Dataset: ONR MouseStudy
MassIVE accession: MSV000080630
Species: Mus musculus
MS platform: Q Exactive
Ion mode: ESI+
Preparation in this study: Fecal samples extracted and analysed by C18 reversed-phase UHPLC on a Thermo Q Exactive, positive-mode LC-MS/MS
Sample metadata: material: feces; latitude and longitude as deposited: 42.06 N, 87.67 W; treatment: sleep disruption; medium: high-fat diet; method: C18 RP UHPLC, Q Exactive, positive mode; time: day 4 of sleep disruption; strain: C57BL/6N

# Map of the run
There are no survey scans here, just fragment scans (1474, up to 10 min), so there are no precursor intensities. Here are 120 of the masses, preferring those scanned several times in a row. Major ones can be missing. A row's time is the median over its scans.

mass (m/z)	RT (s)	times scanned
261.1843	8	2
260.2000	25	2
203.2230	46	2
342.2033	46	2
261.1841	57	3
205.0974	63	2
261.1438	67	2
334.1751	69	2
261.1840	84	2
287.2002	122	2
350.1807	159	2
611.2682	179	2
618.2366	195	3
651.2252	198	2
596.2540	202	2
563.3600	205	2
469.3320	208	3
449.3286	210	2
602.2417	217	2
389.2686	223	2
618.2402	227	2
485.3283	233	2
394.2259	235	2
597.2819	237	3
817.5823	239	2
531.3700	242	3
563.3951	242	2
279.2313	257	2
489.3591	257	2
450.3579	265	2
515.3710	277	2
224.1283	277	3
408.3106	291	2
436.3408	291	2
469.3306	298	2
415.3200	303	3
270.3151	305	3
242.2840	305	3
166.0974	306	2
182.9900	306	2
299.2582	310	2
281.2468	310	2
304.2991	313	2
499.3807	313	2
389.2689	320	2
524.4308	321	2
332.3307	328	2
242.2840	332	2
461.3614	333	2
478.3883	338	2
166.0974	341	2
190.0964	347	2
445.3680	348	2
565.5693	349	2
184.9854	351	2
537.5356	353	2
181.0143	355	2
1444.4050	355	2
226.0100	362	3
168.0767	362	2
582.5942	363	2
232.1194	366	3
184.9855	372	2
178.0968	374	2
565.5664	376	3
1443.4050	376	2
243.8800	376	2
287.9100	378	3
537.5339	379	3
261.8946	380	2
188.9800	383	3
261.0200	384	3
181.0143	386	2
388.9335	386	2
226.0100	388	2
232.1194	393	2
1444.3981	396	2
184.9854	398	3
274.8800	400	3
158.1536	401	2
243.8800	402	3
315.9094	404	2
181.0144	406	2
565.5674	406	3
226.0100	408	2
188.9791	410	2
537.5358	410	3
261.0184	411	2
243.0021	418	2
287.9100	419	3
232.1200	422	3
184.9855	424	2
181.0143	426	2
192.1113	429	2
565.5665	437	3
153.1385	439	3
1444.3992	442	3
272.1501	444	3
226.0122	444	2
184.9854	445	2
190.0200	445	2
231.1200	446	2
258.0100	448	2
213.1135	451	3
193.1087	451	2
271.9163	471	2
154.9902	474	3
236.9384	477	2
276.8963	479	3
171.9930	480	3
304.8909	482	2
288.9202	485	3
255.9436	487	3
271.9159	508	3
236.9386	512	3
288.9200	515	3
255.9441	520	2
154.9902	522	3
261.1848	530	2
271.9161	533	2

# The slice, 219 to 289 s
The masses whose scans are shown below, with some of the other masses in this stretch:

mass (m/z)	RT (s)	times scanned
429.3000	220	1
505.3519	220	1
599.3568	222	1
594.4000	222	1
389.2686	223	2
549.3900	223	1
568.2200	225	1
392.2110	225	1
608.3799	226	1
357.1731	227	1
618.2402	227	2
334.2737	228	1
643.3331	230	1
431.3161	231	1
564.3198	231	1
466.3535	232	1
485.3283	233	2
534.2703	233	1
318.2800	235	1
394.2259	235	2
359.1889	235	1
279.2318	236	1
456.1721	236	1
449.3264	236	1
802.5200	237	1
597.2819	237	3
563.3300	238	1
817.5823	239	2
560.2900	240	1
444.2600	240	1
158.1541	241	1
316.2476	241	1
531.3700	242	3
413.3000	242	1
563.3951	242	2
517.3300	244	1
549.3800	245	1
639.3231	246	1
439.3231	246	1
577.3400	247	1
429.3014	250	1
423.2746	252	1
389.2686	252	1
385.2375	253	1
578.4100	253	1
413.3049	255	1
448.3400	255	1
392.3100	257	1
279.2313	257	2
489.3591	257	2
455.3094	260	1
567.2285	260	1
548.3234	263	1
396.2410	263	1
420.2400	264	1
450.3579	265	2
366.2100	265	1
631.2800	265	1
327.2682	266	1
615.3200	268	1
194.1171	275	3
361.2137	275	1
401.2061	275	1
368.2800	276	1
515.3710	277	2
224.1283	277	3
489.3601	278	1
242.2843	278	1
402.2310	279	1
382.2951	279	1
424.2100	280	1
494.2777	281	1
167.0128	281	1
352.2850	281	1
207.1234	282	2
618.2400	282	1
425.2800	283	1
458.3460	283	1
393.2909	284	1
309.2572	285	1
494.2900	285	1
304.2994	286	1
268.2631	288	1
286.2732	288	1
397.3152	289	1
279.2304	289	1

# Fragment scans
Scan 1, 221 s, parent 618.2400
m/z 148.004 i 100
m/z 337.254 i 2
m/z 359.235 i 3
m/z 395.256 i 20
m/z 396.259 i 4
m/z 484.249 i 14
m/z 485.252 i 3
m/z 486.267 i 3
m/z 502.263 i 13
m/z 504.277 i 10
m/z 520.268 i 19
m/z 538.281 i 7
[M+Na]+ of C26H45NO10S2; a weak lead is 3-Sulfocholyltaurine, CC(CCC(=O)NCCS(=O)(=O)O)C1CCC2C3C(O)CC4CC(OS(=O)(=O)O)CCC4(C)C3CC(O)C12C or something close to it. Class: Steroids and steroid derivatives.
Assigned peaks:
- 538.281 C26H45NNaO7S+ loss of SO3
Structure candidates for C26H45NO10S2 [M+Na]+, most likely first:
- 3-Sulfocholyltaurine, CC(CCC(=O)NCCS(=O)(=O)O)C1CCC2C3C(O)CC4CC(OS(=O)(=O)O)CCC4(C)C3CC(O)C12C: 0.14
- CC(CCC(=O)NCCS(=O)(=O)O)C1CCC2C3C(OS(=O)(=O)O)CC4CC(O)CCC4(C)C3CC(O)C12C: 0.09
- CC(CCC(=O)NCCS(=O)(=O)O)C1CCC2C3C(OS(=O)(=O)O)C(O)C4CC(O)CCC4(C)C3CCC12C: 0.07
- not listed: 0.70

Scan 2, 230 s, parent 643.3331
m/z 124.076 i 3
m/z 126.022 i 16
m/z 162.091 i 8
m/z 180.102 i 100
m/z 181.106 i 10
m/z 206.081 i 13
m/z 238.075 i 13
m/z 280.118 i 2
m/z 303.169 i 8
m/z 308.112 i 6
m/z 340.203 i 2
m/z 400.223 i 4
Ion formula probably C33H47N4O9+. Another ion of the same compound would help confirm this.
Assigned peaks:
- 162.091 C10H12NO+
- 180.102 C10H14NO2+
- 206.081 C11H12NO3+
- 238.075 C14H10N2O2+•
- 308.112 C15H18NO6+

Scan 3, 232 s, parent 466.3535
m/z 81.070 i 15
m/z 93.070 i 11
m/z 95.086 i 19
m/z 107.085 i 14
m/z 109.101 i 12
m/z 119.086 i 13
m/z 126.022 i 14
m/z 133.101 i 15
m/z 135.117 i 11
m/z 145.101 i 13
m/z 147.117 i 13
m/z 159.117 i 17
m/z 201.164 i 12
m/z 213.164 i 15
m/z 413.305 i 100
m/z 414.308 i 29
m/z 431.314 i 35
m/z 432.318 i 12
Ion C27H48NO5+, likely [M+NH4]+ of C27H44O5; structure open. Class: Steroids and steroid derivatives.
Assigned peaks:
- 81.070 C6H9+
- 93.070 C7H9+
- 95.086 C7H11+
- 107.085 C8H11+
- 109.101 C8H13+
- 119.086 C9H11+
- 133.101 C10H13+
- 135.117 C10H15+
- 145.101 C11H13+
- 147.117 C11H15+
- 159.117 C12H15+
- 201.164 C15H21+
- 213.164 C16H21+
- 413.305 C27H41O3+ loss of 2 H2O + NH3
- 431.314 C27H43O4+ loss of H2O + NH3
Structure candidates for C27H44O5 [M+NH4]+, most likely first:
- CC(=CCCC(C)C1CCC2C3C(O)CC4CC(O)CCC4(C)C3CC(O)C12C)C(=O)O: 0.12
- CC(CCC(O)C(C)C(=O)O)C1CCC2C3C(O)C=C4CC(O)CCC4(C)C3CCC12C: 0.07
- not listed: 0.81

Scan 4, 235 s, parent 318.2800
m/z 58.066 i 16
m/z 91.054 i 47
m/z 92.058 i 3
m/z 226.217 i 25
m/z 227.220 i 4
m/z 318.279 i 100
Ion C21H36NO+, likely [M]+ of C21H36NO; structure open. Class: Benzene and substituted derivatives.
Assigned peaks:
- 58.066 C3H8N+
- 91.054 C7H7+
- 226.217 C14H28NO+ loss of C7H8
- 318.279 C21H36NO+ precursor
Structure candidates for C21H36NO [M]+, most likely first:
- CC(=O)CCCCCCCCCC[N+](C)(C)Cc1ccccc1 (in silico): 0.23
- not listed: 0.77

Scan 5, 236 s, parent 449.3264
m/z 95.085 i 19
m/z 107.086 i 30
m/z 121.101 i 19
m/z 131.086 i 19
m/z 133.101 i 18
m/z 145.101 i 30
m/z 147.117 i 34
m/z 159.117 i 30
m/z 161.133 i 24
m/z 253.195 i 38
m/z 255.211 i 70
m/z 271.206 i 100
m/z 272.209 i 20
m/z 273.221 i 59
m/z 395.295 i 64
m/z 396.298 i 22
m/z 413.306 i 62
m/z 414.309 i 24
Appears at about the same time as scan 3, and together they fit one molecule, C27H44O5, as [M+NH4]+ there and [M+H]+ here. So this ion is probably C27H45O5+.
Assigned peaks:
- 95.085 C7H11+
- 107.086 C8H11+
- 121.101 C9H13+
- 131.086 C10H11+
- 133.101 C10H13+
- 145.101 C11H13+
- 147.117 C11H15+
- 159.117 C12H15+
- 161.133 C12H17+
- 255.211 C19H27+ loss of C8H18O5
- 271.206 C19H27O+ loss of C8H18O4
- 273.221 C19H29O+ loss of C8H16O4
- 395.295 C27H39O2+ loss of 3 H2O
- 413.306 C27H41O3+ loss of 2 H2O

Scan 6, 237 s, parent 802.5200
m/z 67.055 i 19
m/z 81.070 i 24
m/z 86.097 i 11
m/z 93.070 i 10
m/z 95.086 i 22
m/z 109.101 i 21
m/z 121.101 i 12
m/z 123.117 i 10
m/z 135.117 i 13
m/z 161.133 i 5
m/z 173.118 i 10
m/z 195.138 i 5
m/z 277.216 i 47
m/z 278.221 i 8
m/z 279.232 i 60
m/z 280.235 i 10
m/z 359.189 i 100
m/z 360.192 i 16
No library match. Formula: undetermined. Small ions: 161.133 C12H17+, 135.117 C10H15+, 123.117 C9H15+, 121.101 C9H13+, 109.101 C8H13+, 95.086 C7H11+, 93.070 C7H9+, 86.097 C5H12N+, 81.070 C6H9+, 67.055 C5H7+.

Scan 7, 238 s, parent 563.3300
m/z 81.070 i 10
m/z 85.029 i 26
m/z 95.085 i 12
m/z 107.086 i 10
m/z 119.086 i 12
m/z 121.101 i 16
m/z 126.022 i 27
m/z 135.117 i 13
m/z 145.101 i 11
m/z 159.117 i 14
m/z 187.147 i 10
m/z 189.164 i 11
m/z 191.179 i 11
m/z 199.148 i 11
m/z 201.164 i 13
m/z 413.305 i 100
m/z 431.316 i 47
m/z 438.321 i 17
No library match. Formula: undetermined. Small ions: 159.117 C12H15+, 145.101 C11H13+, 135.117 C10H15+, 121.101 C9H13+, 119.086 C9H11+, 107.086 C8H11+, 95.085 C7H11+, 85.029 C4H5O2+, 81.070 C6H9+.

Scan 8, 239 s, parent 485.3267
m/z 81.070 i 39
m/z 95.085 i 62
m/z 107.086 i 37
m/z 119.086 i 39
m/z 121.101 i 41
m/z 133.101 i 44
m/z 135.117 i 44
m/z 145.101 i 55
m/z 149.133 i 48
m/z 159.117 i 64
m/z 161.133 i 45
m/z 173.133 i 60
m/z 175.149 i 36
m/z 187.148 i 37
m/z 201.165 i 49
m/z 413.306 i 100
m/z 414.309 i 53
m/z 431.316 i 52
Ion formula probably C30H45O5+.
Assigned peaks:
- 81.070 C6H9+
- 95.085 C7H11+
- 107.086 C8H11+
- 119.086 C9H11+
- 121.101 C9H13+
- 133.101 C10H13+
- 135.117 C10H15+
- 145.101 C11H13+
- 149.133 C11H17+
- 159.117 C12H15+
- 161.133 C12H17+
- 173.133 C13H17+
- 175.149 C13H19+
- 187.148 C14H19+
- 201.165 C15H21+
- 413.306 C27H41O3+ loss of C3H4O2
- 431.316 C27H43O4+ loss of C3H2O

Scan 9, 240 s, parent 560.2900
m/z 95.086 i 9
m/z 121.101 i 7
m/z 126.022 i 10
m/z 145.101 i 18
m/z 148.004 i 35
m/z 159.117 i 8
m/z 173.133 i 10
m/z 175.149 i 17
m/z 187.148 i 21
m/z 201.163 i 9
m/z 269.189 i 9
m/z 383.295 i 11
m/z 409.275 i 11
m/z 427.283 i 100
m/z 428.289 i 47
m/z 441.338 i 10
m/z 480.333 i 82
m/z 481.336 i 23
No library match. Formula: undetermined. Mass differences fit SO3 to 480.333. Small ions: 173.133 C13H17+, 159.117 C12H15+, 145.101 C11H13+, 121.101 C9H13+, 95.086 C7H11+.

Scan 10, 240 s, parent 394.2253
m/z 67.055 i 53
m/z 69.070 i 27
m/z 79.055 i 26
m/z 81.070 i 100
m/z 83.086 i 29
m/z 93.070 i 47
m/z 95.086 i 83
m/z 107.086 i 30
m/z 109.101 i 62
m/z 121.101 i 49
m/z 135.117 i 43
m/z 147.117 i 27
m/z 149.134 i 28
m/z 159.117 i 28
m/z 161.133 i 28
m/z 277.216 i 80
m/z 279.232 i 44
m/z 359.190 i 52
Ion C18H36NO6S+, likely [M+NH4]+ of C18H32O6S; structure open.
Assigned peaks:
- 67.055 C5H7+
- 69.070 C5H9+
- 79.055 C6H7+
- 81.070 C6H9+
- 83.086 C6H11+
- 93.070 C7H9+
- 95.086 C7H11+
- 107.086 C8H11+
- 109.101 C8H13+
- 121.101 C9H13+
- 135.117 C10H15+
- 147.117 C11H15+
- 149.134 C11H17+
- 159.117 C12H15+
- 161.133 C12H17+
- 359.190 C18H31O5S+ loss of H2O + NH3

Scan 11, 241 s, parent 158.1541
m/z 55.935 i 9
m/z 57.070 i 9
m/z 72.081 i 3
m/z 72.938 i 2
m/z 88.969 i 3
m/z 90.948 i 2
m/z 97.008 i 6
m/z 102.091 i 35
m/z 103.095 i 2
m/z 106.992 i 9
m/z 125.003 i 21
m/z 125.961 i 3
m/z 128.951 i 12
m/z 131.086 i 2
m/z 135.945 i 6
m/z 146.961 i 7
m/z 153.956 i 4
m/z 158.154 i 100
Ion C9H20NO+, likely [M+H]+ of C9H19NO; structure open.

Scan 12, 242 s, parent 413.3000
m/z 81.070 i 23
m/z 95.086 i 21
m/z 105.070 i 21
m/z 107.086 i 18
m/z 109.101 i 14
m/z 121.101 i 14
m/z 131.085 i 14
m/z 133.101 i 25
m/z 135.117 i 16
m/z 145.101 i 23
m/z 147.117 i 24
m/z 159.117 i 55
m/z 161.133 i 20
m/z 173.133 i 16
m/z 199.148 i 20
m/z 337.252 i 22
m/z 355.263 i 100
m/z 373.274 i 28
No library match. Formula candidates: C25H42NaO3+, score 0.17. Small ions: 173.133 C13H17+, 161.133 C12H17+, 159.117 C12H15+, 147.117 C11H15+, 145.101 C11H13+, 135.117 C10H15+, 133.101 C10H13+, 131.085 C10H11+, 121.101 C9H13+, 109.101 C8H13+, 107.086 C8H11+, 105.070 C8H9+, 95.086 C7H11+, 81.070 C6H9+.

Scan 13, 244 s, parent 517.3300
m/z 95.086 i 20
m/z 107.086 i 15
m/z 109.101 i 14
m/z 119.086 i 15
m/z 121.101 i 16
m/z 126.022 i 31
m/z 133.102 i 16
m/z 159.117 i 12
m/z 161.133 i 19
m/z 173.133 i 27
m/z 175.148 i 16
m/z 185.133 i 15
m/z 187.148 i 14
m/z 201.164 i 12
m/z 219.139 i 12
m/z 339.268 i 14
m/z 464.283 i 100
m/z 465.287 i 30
Ion C26H49N2O6S+, likely [M+NH4]+ of C26H45NO6S; structure open. Class: Steroids and steroid derivatives.
Assigned peaks:
- 95.086 C7H11+
- 107.086 C8H11+
- 109.101 C8H13+
- 119.086 C9H11+
- 121.101 C9H13+
- 126.022 C2H8NO3S+
- 133.102 C10H13+
- 159.117 C12H15+
- 161.133 C12H17+
- 173.133 C13H17+
- 175.148 C13H19+
- 185.133 C14H17+
- 187.148 C14H19+
- 201.164 C15H21+
- 219.139 C14H19O2+
- 339.268 C24H35O+
- 464.283 C26H42NO4S+ loss of 2 H2O + NH3
Structure candidates for C26H45NO6S [M+NH4]+, most likely first:
- Taurodeoxycholic acid, CC(CCC(=O)NCCS(=O)(=O)O)C1CCC2C3CCC4CC(O)CCC4(C)C3CC(O)C12C: 0.05
- CC(CCC(=O)NCCS(=O)(=O)O)C1CCC2C3C(O)CC4CCCCC4(C)C3CC(O)C12C: 0.05
- CC(CCC(=O)C(CN)S(=O)(=O)O)C1CCC2C3C(O)CC4CCCCC4(C)C3CC(O)C12C: 0.04
- CC(CCC=O)C1CCC2C3CCC4CC(O)(NCCS(=O)(=O)O)CCC4(C)C3CC(O)C12C: 0.03
- not listed: 0.83

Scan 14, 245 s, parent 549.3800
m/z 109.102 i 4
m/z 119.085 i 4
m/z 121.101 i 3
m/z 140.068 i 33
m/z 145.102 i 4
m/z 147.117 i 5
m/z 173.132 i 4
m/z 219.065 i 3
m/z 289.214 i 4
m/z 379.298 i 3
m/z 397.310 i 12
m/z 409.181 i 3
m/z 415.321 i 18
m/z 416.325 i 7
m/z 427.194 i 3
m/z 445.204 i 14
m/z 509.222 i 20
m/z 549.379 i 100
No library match. Formula: undetermined. Small ions: 147.117 C11H15+, 145.102 C11H13+, 121.101 C9H13+, 119.085 C9H11+, 109.102 C8H13+.

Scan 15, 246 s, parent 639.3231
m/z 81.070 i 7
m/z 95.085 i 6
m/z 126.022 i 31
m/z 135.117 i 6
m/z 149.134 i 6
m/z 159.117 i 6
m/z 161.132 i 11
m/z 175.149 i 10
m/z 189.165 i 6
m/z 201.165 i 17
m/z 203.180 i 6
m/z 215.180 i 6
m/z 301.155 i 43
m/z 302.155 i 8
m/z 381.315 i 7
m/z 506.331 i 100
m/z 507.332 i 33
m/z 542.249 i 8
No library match. Formula: undetermined. Small ions: 161.132 C12H17+, 159.117 C12H15+, 135.117 C10H15+, 95.085 C7H11+, 81.070 C6H9+.

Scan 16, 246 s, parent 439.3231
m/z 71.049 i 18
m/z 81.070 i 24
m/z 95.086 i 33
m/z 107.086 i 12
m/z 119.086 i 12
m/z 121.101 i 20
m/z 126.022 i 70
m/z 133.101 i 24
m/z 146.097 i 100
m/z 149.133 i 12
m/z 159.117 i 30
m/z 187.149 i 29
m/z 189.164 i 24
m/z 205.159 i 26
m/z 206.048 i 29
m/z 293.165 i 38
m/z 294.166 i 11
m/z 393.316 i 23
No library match. Formula: undetermined. Mass differences fit CH2O2 to 393.316. Small ions: 159.117 C12H15+, 149.133 C11H17+, 146.097 C10H12N+, 133.101 C10H13+, 121.101 C9H13+, 119.086 C9H11+, 107.086 C8H11+, 95.086 C7H11+, 81.070 C6H9+.

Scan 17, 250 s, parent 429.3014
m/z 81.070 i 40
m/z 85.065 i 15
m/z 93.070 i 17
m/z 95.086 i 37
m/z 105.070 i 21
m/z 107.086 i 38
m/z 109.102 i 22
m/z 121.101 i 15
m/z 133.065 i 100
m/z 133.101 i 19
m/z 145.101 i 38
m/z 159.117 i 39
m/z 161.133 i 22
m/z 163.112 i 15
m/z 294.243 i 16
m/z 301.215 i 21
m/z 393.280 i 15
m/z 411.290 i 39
Ion formula probably C27H41O4+.
Assigned peaks:
- 81.070 C6H9+
- 85.065 C5H9O+
- 93.070 C7H9+
- 95.086 C7H11+
- 105.070 C8H9+
- 107.086 C8H11+
- 109.102 C8H13+
- 121.101 C9H13+
- 133.065 C9H9O+
- 133.101 C10H13+
- 145.101 C11H13+
- 159.117 C12H15+
- 161.133 C12H17+
- 163.112 C11H15O+
- 301.215 C20H29O2+ loss of C7H12O2
- 393.280 C27H37O2+ loss of 2 H2O
- 411.290 C27H39O3+ loss of H2O

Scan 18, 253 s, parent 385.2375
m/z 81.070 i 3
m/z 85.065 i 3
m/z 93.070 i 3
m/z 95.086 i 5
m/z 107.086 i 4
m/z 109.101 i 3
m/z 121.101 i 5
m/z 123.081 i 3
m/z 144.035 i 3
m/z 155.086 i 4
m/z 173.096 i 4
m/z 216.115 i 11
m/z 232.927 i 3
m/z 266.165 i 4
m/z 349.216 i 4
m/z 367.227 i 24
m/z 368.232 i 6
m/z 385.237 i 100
Ion formula probably C24H33O4+. Class: Steroids and steroid derivatives.
Assigned peaks:
- 81.070 C6H9+
- 85.065 C5H9O+
- 93.070 C7H9+
- 95.086 C7H11+
- 107.086 C8H11+
- 109.101 C8H13+
- 121.101 C9H13+
- 123.081 C8H11O+
- 155.086 C12H11+
- 173.096 C12H13O+
- 216.115 C14H16O2+•
- 349.216 C24H29O2+ loss of 2 H2O
- 367.227 C24H31O3+ loss of H2O
- 385.237 C24H33O4+ precursor

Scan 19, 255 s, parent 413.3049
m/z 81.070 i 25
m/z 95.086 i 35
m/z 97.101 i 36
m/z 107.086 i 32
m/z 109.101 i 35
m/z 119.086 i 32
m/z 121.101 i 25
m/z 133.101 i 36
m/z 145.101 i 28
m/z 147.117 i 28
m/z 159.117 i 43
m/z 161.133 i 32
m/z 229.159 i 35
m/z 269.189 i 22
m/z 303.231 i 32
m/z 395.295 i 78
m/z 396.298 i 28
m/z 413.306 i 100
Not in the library, but it fragments like Elemonic acid (CC(C)=CCCC(C(=O)O)C1CCC2(C)C3=C(CCC12C)C1(C)CCC(=O)C(C)(C)C1CC3) offset by -42.0470 = -C3H6. Formula C27H40O3, [M+H]+. The link is tentative.
Assigned peaks:
- 81.070 C6H9+
- 95.086 C7H11+
- 107.086 C8H11+
- 109.101 C8H13+
- 119.086 C9H11+
- 121.101 C9H13+
- 133.101 C10H13+
- 145.101 C11H13+
- 147.117 C11H15+
- 159.117 C12H15+
- 161.133 C12H17+
- 229.159 C16H21O+ loss of C11H20O2
- 269.189 C19H25O+ loss of C8H16O2
- 395.295 C27H39O2+ loss of H2O
- 413.306 C27H41O3+ precursor

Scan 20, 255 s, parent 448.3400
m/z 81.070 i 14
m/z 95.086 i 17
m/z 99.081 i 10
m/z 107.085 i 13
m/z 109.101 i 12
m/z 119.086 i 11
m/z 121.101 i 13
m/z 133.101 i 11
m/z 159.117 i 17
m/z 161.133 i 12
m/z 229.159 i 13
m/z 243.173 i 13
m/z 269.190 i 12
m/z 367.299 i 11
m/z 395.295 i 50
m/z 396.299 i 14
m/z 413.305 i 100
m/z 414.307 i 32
[M+NH4]+ of C27H42O4; a weak lead is CC(CCCC(C)C1CCC2C3C(O)CC4=CC(=O)CCC4(C)C3CCC12C)C(=O)O or something close to it. Class: Steroids and steroid derivatives.
Assigned peaks:
- 81.070 C6H9+
- 95.086 C7H11+
- 99.081 C6H11O+
- 107.085 C8H11+
- 109.101 C8H13+
- 119.086 C9H11+
- 121.101 C9H13+
- 133.101 C10H13+
- 159.117 C12H15+
- 161.133 C12H17+
- 229.159 C16H21O+
- 243.173 C17H23O+
- 367.299 C26H39O+
- 395.295 C27H39O2+ loss of 2 H2O + NH3
- 413.305 C27H41O3+ loss of H2O + NH3
Structure candidates for C27H42O4 [M+NH4]+, most likely first:
- CC(CCCC(C)C1CCC2C3C(O)CC4=CC(=O)CCC4(C)C3CCC12C)C(=O)O: 0.28
- not listed: 0.72

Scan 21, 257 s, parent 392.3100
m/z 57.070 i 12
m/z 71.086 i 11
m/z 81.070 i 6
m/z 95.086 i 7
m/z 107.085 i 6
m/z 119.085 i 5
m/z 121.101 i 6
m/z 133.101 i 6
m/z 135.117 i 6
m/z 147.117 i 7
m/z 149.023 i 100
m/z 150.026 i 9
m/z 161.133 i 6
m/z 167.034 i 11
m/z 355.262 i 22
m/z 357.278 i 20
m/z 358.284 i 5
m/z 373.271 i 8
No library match. Formula: undetermined. Small ions: 161.133 C12H17+, 147.117 C11H15+, 135.117 C10H15+, 133.101 C10H13+, 121.101 C9H13+, 119.085 C9H11+, 107.085 C8H11+, 95.086 C7H11+, 81.070 C6H9+, 71.086 C5H11+, 57.070 C4H9+.

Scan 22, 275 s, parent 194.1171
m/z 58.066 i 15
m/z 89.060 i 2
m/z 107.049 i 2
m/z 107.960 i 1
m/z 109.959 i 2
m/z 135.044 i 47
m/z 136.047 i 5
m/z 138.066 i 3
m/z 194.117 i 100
[M]+ of C11H16NO2; a weak lead is (4-carboxyphenyl)methyl-trimethylazanium, C[N+](C)(C)Cc1ccc(C(=O)O)cc1 or something close to it.
Assigned peaks:
- 58.066 C3H8N+ loss of C8H8O2
- 107.049 C7H7O+ loss of C4H9NO
- 135.044 C8H7O2+ loss of C3H9N
- 194.117 C11H16NO2+ precursor
Structure candidates for C11H16NO2 [M]+, most likely first:
- (4-carboxyphenyl)methyl-trimethylazanium, C[N+](C)(C)Cc1ccc(C(=O)O)cc1: 0.28
- (3-carboxyphenyl)methyl-trimethylazanium, C[N+](C)(C)Cc1cccc(C(=O)O)c1: 0.06
- not listed: 0.66

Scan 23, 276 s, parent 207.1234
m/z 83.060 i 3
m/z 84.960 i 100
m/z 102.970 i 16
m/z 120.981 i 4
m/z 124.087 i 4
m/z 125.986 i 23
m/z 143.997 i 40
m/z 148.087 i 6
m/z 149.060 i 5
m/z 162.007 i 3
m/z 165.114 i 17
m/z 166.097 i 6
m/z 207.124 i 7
Ion formula probably C10H15N4O+. This spectrum alone may not be enough to confirm it. Some main peaks are unassigned, so the spectrum may be mixed.

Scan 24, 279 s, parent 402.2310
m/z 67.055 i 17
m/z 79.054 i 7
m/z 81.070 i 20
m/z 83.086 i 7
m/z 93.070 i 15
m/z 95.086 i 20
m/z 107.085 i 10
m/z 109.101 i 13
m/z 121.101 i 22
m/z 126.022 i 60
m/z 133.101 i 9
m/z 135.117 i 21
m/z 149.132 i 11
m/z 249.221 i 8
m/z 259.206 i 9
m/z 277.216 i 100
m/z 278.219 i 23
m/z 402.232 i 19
Tentatively the lipid FA 18:3;O amide of taurine (C20H35NO5S, [M+H]+).
Assigned peaks:
- 67.055 C5H7+
- 79.054 C6H7+
- 81.070 C6H9+
- 83.086 C6H11+
- 93.070 C7H9+
- 95.086 C7H11+
- 107.085 C8H11+
- 109.101 C8H13+
- 121.101 C9H13+
- 126.022 C2H8NO3S+
- 133.101 C10H13+
- 135.117 C10H15+
- 149.132 C11H17+
- 249.221 C17H29O+ loss of C3H7NO4S
- 259.206 C18H27O+
- 277.216 C18H29O2+ loss of C2H7NO3S
- 402.232 C20H36NO5S+ precursor

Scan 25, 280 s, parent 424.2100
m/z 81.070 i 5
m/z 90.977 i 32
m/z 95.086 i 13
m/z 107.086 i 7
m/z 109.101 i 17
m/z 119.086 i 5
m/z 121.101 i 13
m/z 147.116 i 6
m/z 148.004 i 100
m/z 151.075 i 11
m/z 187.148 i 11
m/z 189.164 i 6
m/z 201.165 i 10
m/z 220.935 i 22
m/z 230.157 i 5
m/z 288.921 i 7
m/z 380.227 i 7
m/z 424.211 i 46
Appears at about the same time as scan 24, and the two masses fit one molecule, C20H35NO5S, as [M+H]+ there and [M+Na]+ here. The ion is then C20H35NNaO5S+.
Assigned peaks:
- 81.070 C6H9+
- 95.086 C7H11+
- 107.086 C8H11+
- 109.101 C8H13+
- 119.086 C9H11+
- 121.101 C9H13+
- 147.116 C11H15+
- 151.075 C9H11O2+
- 187.148 C14H19+
- 189.164 C14H21+
- 201.165 C15H21+
- 230.157 C12H24NOS+ loss of C8H11NaO4
- 424.211 C20H35NNaO5S+ precursor

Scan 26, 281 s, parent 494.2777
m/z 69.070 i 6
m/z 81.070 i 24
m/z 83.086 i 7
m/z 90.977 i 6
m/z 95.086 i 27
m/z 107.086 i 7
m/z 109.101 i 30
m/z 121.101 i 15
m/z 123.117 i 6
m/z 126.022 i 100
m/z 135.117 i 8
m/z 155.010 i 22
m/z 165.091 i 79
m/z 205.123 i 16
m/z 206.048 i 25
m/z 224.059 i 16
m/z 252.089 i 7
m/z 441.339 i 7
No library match. Formula: undetermined. Small ions: 135.117 C10H15+, 123.117 C9H15+, 121.101 C9H13+, 109.101 C8H13+, 107.086 C8H11+, 95.086 C7H11+, 83.086 C6H11+, 81.070 C6H9+, 69.070 C5H9+.

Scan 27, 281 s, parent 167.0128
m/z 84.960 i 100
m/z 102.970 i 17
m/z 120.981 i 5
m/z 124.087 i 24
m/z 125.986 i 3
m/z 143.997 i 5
Likely calcium adduct ion: CaC5H7N2O2+.

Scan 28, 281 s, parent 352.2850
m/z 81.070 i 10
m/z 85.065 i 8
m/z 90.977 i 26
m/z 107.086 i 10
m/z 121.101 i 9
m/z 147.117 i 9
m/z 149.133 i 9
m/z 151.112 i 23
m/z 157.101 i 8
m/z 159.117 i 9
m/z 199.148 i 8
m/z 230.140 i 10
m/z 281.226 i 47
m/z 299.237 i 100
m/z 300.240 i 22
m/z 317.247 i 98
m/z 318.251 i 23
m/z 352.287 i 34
Ion C21H38NO3+, likely [M+NH4]+ of C21H34O3; structure open. Class: Steroids and steroid derivatives.
Assigned peaks:
- 81.070 C6H9+
- 85.065 C5H9O+
- 107.086 C8H11+
- 121.101 C9H13+
- 147.117 C11H15+
- 149.133 C11H17+
- 151.112 C10H15O+
- 157.101 C12H13+
- 159.117 C12H15+
- 281.226 C21H29+
- 299.237 C21H31O+ loss of 2 H2O + NH3
- 317.247 C21H33O2+ loss of H2O + NH3
- 352.287 C21H38NO3+ precursor
Structure candidates for C21H34O3 [M+NH4]+, most likely first:
- 5alpha-pregnan-3alpha,11beta-diol-20-one, CC(=O)C1CCC2C3CCC4CC(O)CCC4(C)C3C(O)CC12C: 0.14
- CC(=O)C1CCC2C3CC(O)C4CC(O)CCC4(C)C3CCC12C: 0.10
- 3alpha,12alpha-Dihydroxy-5beta-pregnan-20-one, CC(=O)C1CCC2C3CCC4CC(O)CCC4(C)C3CC(O)C12C: 0.04
- CC(=O)C1(O)CCC2C3CCC4CC(O)CCC4(C)C3CCC21C: 0.04
- not listed: 0.68

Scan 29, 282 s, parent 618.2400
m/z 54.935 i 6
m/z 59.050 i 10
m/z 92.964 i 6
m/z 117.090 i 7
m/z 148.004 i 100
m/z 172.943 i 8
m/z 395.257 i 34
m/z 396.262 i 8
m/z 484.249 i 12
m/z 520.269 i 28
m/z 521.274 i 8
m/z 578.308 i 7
[M+Na]+ of C26H45NO10S2; a weak lead is 3-Sulfocholyltaurine, CC(CCC(=O)NCCS(=O)(=O)O)C1CCC2C3C(O)CC4CC(OS(=O)(=O)O)CCC4(C)C3CC(O)C12C or something close to it. Class: Steroids and steroid derivatives.
Assigned peaks:
- 59.050 C3H7O+
- 92.964 CHO3S+
- 117.090 C6H13O2+
- 520.269 C26H43NNaO6S+ loss of H2O4S
Structure candidates for C26H45NO10S2 [M+Na]+, most likely first:
- 3-Sulfocholyltaurine, CC(CCC(=O)NCCS(=O)(=O)O)C1CCC2C3C(O)CC4CC(OS(=O)(=O)O)CCC4(C)C3CC(O)C12C: 0.13
- CC(CCC(=O)NCCS(=O)(=O)O)C1CCC2C3C(OS(=O)(=O)O)CC4CC(O)CCC4(C)C3CC(O)C12C: 0.09
- CC(CCC(=O)NCCS(=O)(=O)O)C1CCC2C3C(OS(=O)(=O)O)C(O)C4CC(O)CCC4(C)C3CCC12C: 0.07
- not listed: 0.71

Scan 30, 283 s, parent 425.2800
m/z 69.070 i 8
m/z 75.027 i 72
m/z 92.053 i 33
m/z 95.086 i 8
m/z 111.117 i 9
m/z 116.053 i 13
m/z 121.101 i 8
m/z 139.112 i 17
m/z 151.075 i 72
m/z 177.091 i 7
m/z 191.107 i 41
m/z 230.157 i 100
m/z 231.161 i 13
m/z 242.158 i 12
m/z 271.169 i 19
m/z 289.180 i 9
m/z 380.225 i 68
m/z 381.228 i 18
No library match. Formula: undetermined. Small ions: 121.101 C9H13+, 111.117 C8H15+, 95.086 C7H11+, 69.070 C5H9+.

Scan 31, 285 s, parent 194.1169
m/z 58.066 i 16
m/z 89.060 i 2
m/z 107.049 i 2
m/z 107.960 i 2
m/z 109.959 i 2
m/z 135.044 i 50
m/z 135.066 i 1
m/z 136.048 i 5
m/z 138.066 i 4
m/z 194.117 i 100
Ion C11H16NO2+, likely [M]+ of C11H16NO2; structure open.
Assigned peaks:
- 58.066 C3H8N+ loss of C8H8O2
- 135.044 C8H7O2+ loss of C3H9N
- 194.117 C11H16NO2+ precursor
Structure candidates for C11H16NO2 [M]+, most likely first:
- (4-carboxyphenyl)methyl-trimethylazanium, C[N+](C)(C)Cc1ccc(C(=O)O)cc1: 0.56
- (3-carboxyphenyl)methyl-trimethylazanium, C[N+](C)(C)Cc1cccc(C(=O)O)c1: 0.06
- not listed: 0.38

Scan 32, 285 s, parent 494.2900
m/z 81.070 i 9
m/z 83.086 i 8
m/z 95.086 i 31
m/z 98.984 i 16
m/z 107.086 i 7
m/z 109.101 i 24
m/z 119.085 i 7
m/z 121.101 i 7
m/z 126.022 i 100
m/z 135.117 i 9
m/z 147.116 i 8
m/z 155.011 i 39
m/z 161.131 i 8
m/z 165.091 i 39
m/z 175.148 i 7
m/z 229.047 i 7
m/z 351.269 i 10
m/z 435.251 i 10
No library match. Formula: undetermined. Small ions: 147.116 C11H15+, 135.117 C10H15+, 121.101 C9H13+, 119.085 C9H11+, 109.101 C8H13+, 107.086 C8H11+, 95.086 C7H11+, 83.086 C6H11+, 81.070 C6H9+.

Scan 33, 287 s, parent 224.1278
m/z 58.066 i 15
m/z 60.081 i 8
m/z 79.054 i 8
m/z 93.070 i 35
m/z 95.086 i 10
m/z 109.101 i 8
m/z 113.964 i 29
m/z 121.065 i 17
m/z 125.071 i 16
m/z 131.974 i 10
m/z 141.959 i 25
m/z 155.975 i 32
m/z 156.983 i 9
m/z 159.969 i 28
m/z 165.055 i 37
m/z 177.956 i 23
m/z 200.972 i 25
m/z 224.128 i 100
Ion formula C12H18NO3+; adduct and structure open.

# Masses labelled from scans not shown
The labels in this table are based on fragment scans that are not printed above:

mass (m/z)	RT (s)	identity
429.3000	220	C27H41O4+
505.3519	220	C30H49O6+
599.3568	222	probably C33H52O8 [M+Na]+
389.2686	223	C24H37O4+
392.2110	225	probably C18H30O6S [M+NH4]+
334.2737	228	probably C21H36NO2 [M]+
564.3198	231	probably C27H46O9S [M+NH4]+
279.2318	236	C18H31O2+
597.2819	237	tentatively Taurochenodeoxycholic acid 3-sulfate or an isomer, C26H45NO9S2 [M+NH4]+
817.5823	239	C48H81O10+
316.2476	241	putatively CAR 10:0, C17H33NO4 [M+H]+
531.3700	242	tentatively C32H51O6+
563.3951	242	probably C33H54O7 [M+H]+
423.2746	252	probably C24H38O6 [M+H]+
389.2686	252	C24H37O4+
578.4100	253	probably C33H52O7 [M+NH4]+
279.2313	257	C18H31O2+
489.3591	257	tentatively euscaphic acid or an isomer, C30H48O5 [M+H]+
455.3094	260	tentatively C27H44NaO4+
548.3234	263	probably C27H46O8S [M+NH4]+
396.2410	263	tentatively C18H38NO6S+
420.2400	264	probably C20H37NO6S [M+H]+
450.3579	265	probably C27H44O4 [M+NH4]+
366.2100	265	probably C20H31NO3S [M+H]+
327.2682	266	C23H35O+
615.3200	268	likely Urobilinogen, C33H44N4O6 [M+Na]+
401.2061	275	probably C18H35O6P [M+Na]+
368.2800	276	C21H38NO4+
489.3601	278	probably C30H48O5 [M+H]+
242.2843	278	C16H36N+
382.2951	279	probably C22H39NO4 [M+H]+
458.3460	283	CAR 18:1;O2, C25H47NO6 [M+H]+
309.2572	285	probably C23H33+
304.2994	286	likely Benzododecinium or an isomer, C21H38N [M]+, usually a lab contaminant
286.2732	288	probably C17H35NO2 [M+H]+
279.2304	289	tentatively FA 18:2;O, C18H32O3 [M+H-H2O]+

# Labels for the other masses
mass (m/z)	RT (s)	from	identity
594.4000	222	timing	probably [M+NH4]+ of the molecule that gives 599.3568 (C33H52O8)
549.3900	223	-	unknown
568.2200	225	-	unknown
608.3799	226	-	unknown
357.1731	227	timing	probably [M+H-H2O]+ of the molecule that gives 392.2110 (C18H30O6S)
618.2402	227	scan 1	tentatively 3-Sulfocholyltaurine or an isomer, C26H45NO10S2 [M+Na]+
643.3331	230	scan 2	tentatively C33H47N4O9+
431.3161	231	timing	probably [M+H-H2O]+ of the molecule that gives 466.3535 (C27H44O5)
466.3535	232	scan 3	probably C27H44O5 [M+NH4]+
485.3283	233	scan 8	tentatively C30H45O5+
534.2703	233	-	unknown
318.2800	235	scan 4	probably C21H36NO [M]+
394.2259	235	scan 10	probably C18H32O6S [M+NH4]+
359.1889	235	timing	probably [M+H-H2O]+ of the molecule that gives 394.2259 (C18H32O6S)
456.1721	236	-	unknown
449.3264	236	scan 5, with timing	probably [M+H]+ of the molecule that gives 466.3535 (C27H44O5)
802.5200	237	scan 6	unknown
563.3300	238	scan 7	unknown
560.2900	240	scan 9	unknown
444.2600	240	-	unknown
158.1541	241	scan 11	probably C9H19NO [M+H]+
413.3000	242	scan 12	unknown
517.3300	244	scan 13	probably C26H45NO6S [M+NH4]+
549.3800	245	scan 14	unknown
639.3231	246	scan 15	unknown
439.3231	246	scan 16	unknown
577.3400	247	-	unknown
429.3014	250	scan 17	tentatively C27H41O4+
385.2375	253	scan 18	tentatively C24H33O4+
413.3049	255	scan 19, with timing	probably [M+H-H2O]+ of the molecule that gives 448.3400 (C27H42O4)
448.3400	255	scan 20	tentatively CC(CCCC(C)C1CCC2C3C(O)CC4=CC(=O)CCC4(C)C3CCC12C)C(=O)O or an isomer, C27H42O4 [M+NH4]+
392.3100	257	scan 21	unknown
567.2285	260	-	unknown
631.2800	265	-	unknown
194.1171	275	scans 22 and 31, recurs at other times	tentatively (4-carboxyphenyl)methyl-trimethylazanium or an isomer, C11H16NO2 [M]+, usually a lab contaminant (perhaps background, or a peak's tail)
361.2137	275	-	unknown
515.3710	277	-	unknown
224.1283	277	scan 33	probably C12H18NO3+
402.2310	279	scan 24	tentatively FA 18:3;O amide of taurine, C20H35NO5S [M+H]+
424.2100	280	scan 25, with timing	probably [M+Na]+ of the molecule that gives 402.2310 (tentatively FA 18:3;O amide of taurine)
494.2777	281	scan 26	unknown
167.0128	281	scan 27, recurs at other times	probably a calcium adduct ion (perhaps background, or a peak's tail)
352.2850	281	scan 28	probably C21H34O3 [M+NH4]+
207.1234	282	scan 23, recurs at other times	tentatively C10H15N4O+ (the spectrum may be mixed) (perhaps background, or a peak's tail)
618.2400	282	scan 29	tentatively 3-Sulfocholyltaurine or an isomer, C26H45NO10S2 [M+Na]+
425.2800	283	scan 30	unknown
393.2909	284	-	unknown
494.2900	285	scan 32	unknown
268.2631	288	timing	probably [M+H-H2O]+ of the molecule that gives 286.2732 (C17H35NO2)
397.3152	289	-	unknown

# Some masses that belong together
- At 222 s, 2 masses probably come from one molecule, C33H52O8: 599.3568 [M+Na]+ and 594.4000 [M+NH4]+.
- At 225 s, 2 masses probably come from one molecule, C18H30O6S: 392.2110 [M+NH4]+ and 357.1731 [M+H-H2O]+.
- At 232 s, 3 masses probably come from one molecule, C27H44O5: 466.3535 [M+NH4]+, 449.3264 [M+H]+ and 431.3161 [M+H-H2O]+.
- At 235 s, 2 masses probably come from one molecule, C18H32O6S: 394.2259 [M+NH4]+ and 359.1889 [M+H-H2O]+.
- At 255 s, 2 masses probably come from one molecule, tentatively CC(CCCC(C)C1CCC2C3C(O)CC4=CC(=O)CCC4(C)C3CCC12C)C(=O)O or an isomer (C27H42O4): 448.3400 [M+NH4]+ and 413.3049 [M+H-H2O]+.
- At 279 s, 2 masses probably come from one molecule, tentatively FA 18:3;O amide of taurine (C20H35NO5S): 402.2310 [M+H]+ and 424.2100 [M+Na]+.
- At 288 s, 2 masses probably come from one molecule, C17H35NO2: 286.2732 [M+H]+ and 268.2631 [M+H-H2O]+.